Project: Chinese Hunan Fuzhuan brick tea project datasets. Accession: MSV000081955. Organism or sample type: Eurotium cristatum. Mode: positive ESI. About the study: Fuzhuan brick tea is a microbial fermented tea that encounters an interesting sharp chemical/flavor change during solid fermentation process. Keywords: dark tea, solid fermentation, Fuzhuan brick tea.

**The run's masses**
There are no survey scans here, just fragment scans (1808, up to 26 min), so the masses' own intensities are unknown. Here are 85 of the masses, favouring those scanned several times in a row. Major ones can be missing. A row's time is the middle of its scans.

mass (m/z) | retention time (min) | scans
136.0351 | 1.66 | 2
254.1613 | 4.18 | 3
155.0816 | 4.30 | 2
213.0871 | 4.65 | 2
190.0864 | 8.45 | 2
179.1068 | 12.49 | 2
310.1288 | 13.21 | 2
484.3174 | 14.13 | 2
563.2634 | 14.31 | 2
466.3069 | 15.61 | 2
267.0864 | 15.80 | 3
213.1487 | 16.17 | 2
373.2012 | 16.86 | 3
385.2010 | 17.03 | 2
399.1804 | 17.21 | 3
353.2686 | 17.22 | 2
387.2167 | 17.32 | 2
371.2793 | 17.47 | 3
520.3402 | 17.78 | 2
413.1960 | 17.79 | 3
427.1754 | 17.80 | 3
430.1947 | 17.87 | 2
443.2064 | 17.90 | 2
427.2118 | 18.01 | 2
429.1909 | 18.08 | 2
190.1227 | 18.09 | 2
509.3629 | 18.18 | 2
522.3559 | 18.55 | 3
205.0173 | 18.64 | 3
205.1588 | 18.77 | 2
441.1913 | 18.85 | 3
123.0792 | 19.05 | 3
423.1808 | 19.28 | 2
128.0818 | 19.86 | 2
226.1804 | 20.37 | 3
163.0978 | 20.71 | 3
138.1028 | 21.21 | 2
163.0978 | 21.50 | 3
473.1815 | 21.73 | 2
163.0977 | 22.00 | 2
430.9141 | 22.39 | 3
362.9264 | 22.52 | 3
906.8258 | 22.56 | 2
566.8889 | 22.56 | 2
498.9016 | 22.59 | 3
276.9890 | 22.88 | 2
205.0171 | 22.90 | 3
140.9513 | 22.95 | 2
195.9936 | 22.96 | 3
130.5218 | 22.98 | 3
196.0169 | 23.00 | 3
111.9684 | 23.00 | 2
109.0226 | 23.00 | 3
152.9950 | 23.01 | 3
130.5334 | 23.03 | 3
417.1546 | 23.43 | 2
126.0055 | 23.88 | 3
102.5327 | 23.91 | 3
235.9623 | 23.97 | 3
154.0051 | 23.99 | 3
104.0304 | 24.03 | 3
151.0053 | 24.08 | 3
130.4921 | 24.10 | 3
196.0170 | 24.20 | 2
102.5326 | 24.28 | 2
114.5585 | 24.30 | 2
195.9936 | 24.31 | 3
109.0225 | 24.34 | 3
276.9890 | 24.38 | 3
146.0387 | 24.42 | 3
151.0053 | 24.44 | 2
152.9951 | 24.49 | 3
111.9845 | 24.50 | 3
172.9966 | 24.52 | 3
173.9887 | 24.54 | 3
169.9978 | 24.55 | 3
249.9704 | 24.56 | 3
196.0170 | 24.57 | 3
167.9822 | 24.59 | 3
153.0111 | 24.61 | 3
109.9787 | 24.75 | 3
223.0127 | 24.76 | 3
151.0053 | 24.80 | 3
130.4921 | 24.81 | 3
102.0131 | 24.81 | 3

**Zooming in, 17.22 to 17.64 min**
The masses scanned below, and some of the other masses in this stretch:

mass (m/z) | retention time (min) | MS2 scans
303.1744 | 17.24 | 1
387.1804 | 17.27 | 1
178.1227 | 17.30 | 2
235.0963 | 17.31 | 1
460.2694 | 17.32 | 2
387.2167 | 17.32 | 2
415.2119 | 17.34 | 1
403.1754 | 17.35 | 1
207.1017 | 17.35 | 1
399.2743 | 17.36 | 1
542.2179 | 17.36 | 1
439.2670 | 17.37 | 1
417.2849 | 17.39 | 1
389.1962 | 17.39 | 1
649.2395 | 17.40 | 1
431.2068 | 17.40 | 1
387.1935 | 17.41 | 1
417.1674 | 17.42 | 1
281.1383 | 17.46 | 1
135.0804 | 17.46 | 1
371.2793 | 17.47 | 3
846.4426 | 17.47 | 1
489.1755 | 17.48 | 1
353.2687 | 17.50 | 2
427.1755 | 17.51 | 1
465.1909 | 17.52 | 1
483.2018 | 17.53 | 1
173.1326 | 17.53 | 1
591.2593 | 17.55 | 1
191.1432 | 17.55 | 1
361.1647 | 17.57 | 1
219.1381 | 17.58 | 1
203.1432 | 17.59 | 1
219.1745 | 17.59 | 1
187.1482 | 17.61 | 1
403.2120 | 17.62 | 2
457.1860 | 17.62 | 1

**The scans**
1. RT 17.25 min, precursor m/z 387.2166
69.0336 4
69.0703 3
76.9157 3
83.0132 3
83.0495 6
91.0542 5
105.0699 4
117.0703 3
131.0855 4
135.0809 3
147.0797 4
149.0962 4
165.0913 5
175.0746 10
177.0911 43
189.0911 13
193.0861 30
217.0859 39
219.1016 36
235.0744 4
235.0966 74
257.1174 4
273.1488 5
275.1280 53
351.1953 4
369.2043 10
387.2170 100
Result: Composition C23H31O5+; not identified further.
Peak formulas, by exact mass: 387.2170: C23H31O5+ precursor; 351.1953: C23H27O3+; 275.1280: C16H19O4+; 273.1488: C17H21O3+; 257.1174: C16H17O3+; 235.0966: C13H15O4+; 219.1016: C13H15O3+; 217.0859: C13H13O3+; 193.0861: C11H13O3+; 189.0911: C12H13O2+; 177.0911: C11H13O2+; 165.0913: C10H13O2+; 149.0962: C10H13O+; 135.0809: C9H11O+; 131.0855: C10H11+; 105.0699: C8H9+; 91.0542: C7H7+; 83.0495: C5H7O+; 69.0703: C5H9+; 69.0336: C4H5O+

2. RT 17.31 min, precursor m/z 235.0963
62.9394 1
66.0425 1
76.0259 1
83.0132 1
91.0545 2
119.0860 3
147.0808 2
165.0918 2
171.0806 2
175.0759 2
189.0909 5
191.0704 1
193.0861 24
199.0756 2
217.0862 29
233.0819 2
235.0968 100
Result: Composition C13H15O4+; not identified further.
Peak formulas, by exact mass: 235.0968: C13H15O4+ precursor; 217.0862: C13H13O3+; 199.0756: C13H11O2+; 193.0861: C11H13O3+; 191.0704: C11H11O3+; 189.0909: C12H13O2+; 175.0759: C11H11O2+; 171.0806: C12H11O+; 165.0918: C10H13O2+; 147.0808: C10H11O+; 119.0860: C9H11+; 91.0545: C7H7+

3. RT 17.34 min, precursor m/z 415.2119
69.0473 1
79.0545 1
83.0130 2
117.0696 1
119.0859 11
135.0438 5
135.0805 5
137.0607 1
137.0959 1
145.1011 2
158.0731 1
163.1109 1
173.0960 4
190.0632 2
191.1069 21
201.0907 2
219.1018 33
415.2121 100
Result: Composition C24H31O6+; not identified further.
Peak formulas, by exact mass: 415.2121: C24H31O6+ precursor; 219.1018: C13H15O3+; 201.0907: C13H13O2+; 191.1069: C12H15O2+; 173.0960: C12H13O+; 145.1011: C11H13+; 135.0805: C9H11O+; 135.0438: C8H7O2+; 119.0859: C9H11+; 83.0130: C4H3O2+

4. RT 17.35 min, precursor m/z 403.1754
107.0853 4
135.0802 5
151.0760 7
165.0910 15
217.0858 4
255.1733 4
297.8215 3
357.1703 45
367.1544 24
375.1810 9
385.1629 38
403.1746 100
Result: C22H27O7+; most likely C22H26O7 as [M+H]+. No structure assigned.
Peak formulas, by exact mass: 403.1746: C22H27O7+ precursor; 375.1810: C21H27O6+; 367.1544: C22H23O5+; 357.1703: C21H25O5+; 217.0858: C13H13O3+; 165.0910: C10H13O2+; 151.0760: C9H11O2+; 135.0802: C9H11O+; 107.0853: C8H11+
Possible structures for C22H26O7 [M+H]+ (probability): 0.18 COC1=CC(C)C2CC3OC(=O)CC4C(C=O)=C(OC)C(=O)C(C2(C)C1=O)C34C (in silico); 0.04 C=C1C(=O)C23C(=O)C(O)C4C(C)(C)C5OCC4(C(=O)C5=COC)C2CCC1C3O; 0.78 something else

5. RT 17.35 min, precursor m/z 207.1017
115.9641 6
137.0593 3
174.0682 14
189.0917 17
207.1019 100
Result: Tentative composition C12H15O3+.
Peak formulas, by exact mass: 207.1019: C12H15O3+ precursor; 189.0917: C12H13O2+; 174.0682: C11H10O2+•; 137.0593: C8H9O2+

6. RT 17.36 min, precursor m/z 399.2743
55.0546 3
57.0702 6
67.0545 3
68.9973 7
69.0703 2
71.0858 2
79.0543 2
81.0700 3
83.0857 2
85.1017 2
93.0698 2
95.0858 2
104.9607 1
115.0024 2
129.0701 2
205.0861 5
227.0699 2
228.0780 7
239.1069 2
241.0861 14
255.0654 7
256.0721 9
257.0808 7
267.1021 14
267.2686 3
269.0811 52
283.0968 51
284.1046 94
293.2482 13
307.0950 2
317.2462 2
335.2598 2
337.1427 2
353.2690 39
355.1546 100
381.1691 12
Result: Tentative composition C22H39O6+. This ion alone may not settle the call. Much of the strong signal is not assigned to this ion.

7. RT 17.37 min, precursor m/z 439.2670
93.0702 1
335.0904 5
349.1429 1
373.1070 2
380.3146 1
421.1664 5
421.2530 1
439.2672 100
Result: Composition C22H40NaO7+; not identified further. This ion alone may not settle the call.

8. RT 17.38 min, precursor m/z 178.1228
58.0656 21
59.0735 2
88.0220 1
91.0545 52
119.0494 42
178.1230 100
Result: Composition C11H16NO+; not identified further.
Peak formulas, by exact mass: 178.1230: C11H16NO+ precursor; 119.0494: C8H7O+; 91.0545: C7H7+; 58.0656: C3H8N+
Possible structures for C11H16NO [M]+ (probability): 0.27 (3-formylphenyl)methyl-trimethylazanium, C[N+](C)(C)Cc1cccc(C=O)c1; 0.27 (2-formylphenyl)methyl-trimethylazanium, C[N+](C)(C)Cc1ccccc1C=O; 0.16 trimethyl(phenacyl)azanium, C[N+](C)(C)CC(=O)c1ccccc1; 0.04 (4-formylphenyl)methyl-trimethylazanium, C[N+](C)(C)Cc1ccc(C=O)cc1; 0.26 something else

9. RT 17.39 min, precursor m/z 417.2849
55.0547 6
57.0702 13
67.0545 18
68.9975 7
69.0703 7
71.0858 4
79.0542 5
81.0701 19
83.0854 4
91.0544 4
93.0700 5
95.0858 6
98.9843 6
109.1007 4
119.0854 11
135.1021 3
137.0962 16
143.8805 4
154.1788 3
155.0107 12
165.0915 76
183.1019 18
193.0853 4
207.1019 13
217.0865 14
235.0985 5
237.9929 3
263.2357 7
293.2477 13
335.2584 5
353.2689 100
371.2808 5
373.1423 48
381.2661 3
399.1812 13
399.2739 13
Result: [M+H]+ of C22H40O7; probably Agaric Acid, CCCCCCCCCCCCCCCCC(C(=O)O)C(O)(CC(=O)O)C(=O)O or a near isomer.
Peak formulas, by exact mass: 399.2739: C22H39O6+; 371.2808: C21H39O5+; 353.2689: C21H37O4+; 335.2584: C21H35O3+; 293.2477: C19H33O2+; 217.0865: C13H13O3+; 207.1019: C12H15O3+; 183.1019: C10H15O3+; 165.0915: C10H13O2+; 137.0962: C9H13O+; 119.0854: C9H11+; 109.1007: C8H13+; 95.0858: C7H11+; 93.0700: C7H9+; 83.0854: C6H11+; 81.0701: C6H9+; 79.0542: C6H7+; 71.0858: C5H11+; 69.0703: C5H9+; 68.9975: C3HO2+; 67.0545: C5H7+; 57.0702: C4H9+; 55.0547: C4H7+

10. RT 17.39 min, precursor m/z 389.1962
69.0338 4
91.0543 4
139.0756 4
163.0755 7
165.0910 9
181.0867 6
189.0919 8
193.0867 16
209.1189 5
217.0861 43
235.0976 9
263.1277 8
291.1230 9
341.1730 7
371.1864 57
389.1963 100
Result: Composition C22H29O6+; not identified further. Class: Organooxygen compounds.
Peak formulas, by exact mass: 389.1963: C22H29O6+ precursor; 371.1864: C22H27O5+; 291.1230: C16H19O5+; 263.1277: C15H19O4+; 235.0976: C13H15O4+; 217.0861: C13H13O3+; 193.0867: C11H13O3+; 189.0919: C12H13O2+; 181.0867: C10H13O3+; 165.0910: C10H13O2+; 163.0755: C10H11O2+; 139.0756: C8H11O2+; 91.0543: C7H7+; 69.0338: C4H5O+

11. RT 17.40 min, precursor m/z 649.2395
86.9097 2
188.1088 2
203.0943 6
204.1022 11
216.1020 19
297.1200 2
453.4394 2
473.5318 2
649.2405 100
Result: Best formula C23H38F2N4O15 as [M+H]+; not identified further.
Peak formulas, by exact mass: 649.2405: C23H39F2N4O15+ precursor; 216.1020: C13H14NO2+; 204.1022: C12H14NO2+; 203.0943: C7H12FN4O2+; 188.1088: C9H15FNO2+

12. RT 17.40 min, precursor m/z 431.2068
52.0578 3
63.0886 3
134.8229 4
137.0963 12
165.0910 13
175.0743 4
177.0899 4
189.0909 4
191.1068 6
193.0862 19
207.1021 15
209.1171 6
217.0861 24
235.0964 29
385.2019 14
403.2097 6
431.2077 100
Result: C24H31O7+; most likely C24H30O7 as [M+H]+. No structure assigned.
Peak formulas, by exact mass: 431.2077: C24H31O7+ precursor; 385.2019: C23H29O5+; 235.0964: C13H15O4+; 217.0861: C13H13O3+; 209.1171: C12H17O3+; 207.1021: C12H15O3+; 193.0862: C11H13O3+; 191.1068: C12H15O2+; 189.0909: C12H13O2+; 165.0910: C10H13O2+; 137.0963: C9H13O+

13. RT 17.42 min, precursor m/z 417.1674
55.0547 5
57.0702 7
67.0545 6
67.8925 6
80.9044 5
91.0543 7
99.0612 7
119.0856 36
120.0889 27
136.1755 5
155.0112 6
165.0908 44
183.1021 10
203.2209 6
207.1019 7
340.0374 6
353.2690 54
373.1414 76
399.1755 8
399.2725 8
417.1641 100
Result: By mass alone: 119.0856 C9H11+, 91.0543 C7H7+, 67.0545 C5H7+, 57.0702 C4H9+, 55.0547 C4H7+.

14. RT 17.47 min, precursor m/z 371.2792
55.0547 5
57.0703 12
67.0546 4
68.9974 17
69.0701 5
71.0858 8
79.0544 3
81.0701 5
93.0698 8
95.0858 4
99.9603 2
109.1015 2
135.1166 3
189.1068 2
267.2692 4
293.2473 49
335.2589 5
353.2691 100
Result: C21H39O5+; most likely C21H38O5 as [M+H]+. No structure assigned.
Peak formulas, by exact mass: 353.2691: C21H37O4+; 335.2589: C21H35O3+; 293.2473: C19H33O2+; 93.0698: C7H9+; 81.0701: C6H9+; 71.0858: C5H11+; 69.0701: C5H9+; 68.9974: C3HO2+; 57.0703: C4H9+; 55.0547: C4H7+

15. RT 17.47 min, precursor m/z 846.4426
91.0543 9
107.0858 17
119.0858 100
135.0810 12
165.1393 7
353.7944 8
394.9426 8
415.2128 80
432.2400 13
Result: By mass alone: 165.1393 C10H17N2+, 135.0810 C9H11O+, 119.0858 C9H11+, 107.0858 C8H11+, 91.0543 C7H7+.

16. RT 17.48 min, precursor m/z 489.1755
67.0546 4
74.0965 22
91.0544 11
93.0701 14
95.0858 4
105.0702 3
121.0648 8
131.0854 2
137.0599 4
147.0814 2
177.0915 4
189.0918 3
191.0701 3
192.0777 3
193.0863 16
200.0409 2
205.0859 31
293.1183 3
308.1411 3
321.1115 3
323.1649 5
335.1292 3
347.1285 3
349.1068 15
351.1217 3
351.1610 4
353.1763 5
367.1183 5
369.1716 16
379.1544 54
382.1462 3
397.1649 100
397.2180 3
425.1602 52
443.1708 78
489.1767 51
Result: Composition C25H29O10+; not identified further.
Peak formulas, by exact mass: 489.1767: C25H29O10+ precursor; 443.1708: C24H27O8+; 425.1602: C24H25O7+; 397.1649: C23H25O6+; 379.1544: C23H23O5+; 367.1183: C21H19O6+; 353.1763: C22H25O4+; 323.1649: C21H23O3+; 205.0859: C12H13O3+; 193.0863: C11H13O3+; 177.0915: C11H13O2+; 121.0648: C8H9O+; 95.0858: C7H11+; 93.0701: C7H9+; 91.0544: C7H7+; 67.0546: C5H7+

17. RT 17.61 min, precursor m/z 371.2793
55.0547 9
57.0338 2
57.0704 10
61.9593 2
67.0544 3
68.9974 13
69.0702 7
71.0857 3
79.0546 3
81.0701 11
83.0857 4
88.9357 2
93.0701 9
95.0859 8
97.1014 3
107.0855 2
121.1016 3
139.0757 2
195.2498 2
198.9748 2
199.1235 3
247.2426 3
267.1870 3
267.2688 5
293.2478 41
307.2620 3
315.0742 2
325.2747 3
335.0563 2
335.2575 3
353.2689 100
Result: C21H39O5+; most likely C21H38O5 as [M+H]+. No structure assigned.
Peak formulas, by exact mass: 353.2689: C21H37O4+; 293.2478: C19H33O2+; 267.2688: C18H35O+; 95.0859: C7H11+; 93.0701: C7H9+; 81.0701: C6H9+; 69.0702: C5H9+; 68.9974: C3HO2+; 57.0704: C4H9+; 55.0547: C4H7+

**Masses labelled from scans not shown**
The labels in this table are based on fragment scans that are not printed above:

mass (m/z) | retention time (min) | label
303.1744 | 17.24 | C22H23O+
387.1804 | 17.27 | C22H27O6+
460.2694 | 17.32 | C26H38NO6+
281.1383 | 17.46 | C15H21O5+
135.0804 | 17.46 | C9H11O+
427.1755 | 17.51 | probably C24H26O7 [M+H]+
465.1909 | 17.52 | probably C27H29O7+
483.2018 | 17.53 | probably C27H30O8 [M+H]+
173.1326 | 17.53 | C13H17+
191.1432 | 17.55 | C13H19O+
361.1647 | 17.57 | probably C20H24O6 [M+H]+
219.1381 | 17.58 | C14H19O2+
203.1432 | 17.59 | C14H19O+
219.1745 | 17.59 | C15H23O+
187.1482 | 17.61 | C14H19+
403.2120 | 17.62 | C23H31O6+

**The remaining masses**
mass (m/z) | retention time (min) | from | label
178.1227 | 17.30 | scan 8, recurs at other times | C11H16NO+ (perhaps background, or a peak's tail)
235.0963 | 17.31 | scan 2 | C13H15O4+
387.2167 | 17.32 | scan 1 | C23H31O5+
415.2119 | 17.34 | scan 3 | C24H31O6+
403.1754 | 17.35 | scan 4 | probably C22H26O7 [M+H]+
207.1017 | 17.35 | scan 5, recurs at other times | tentatively C12H15O3+ (perhaps background, or a peak's tail)
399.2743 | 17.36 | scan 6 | tentatively C22H39O6+ (the spectrum may be mixed)
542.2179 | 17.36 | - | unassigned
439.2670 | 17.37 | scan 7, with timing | probably [M+Na]+ of the molecule that gives 417.2849 (likely Agaric Acid or an isomer)
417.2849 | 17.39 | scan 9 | likely Agaric Acid or an isomer, C22H40O7 [M+H]+
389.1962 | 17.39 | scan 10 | C22H29O6+
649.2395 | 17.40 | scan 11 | probably C23H38F2N4O15 [M+H]+
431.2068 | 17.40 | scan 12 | probably C24H30O7 [M+H]+
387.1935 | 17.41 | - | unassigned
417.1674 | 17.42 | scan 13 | unassigned
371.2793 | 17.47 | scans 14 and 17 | probably C21H38O5 [M+H]+
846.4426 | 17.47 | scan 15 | unassigned
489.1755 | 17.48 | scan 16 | C25H29O10+
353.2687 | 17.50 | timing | probably [M+H-H2O]+ of the molecule that gives 371.2793 (C21H38O5)
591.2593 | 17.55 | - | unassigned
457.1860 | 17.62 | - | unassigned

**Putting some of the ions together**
- At 17.39 min, 2 masses probably come from one molecule, likely Agaric Acid or an isomer (C22H40O7): 417.2849 [M+H]+ and 439.2670 [M+Na]+.
- At 17.47 min, 2 masses probably come from one molecule, C21H38O5: 371.2793 [M+H]+ and 353.2687 [M+H-H2O]+.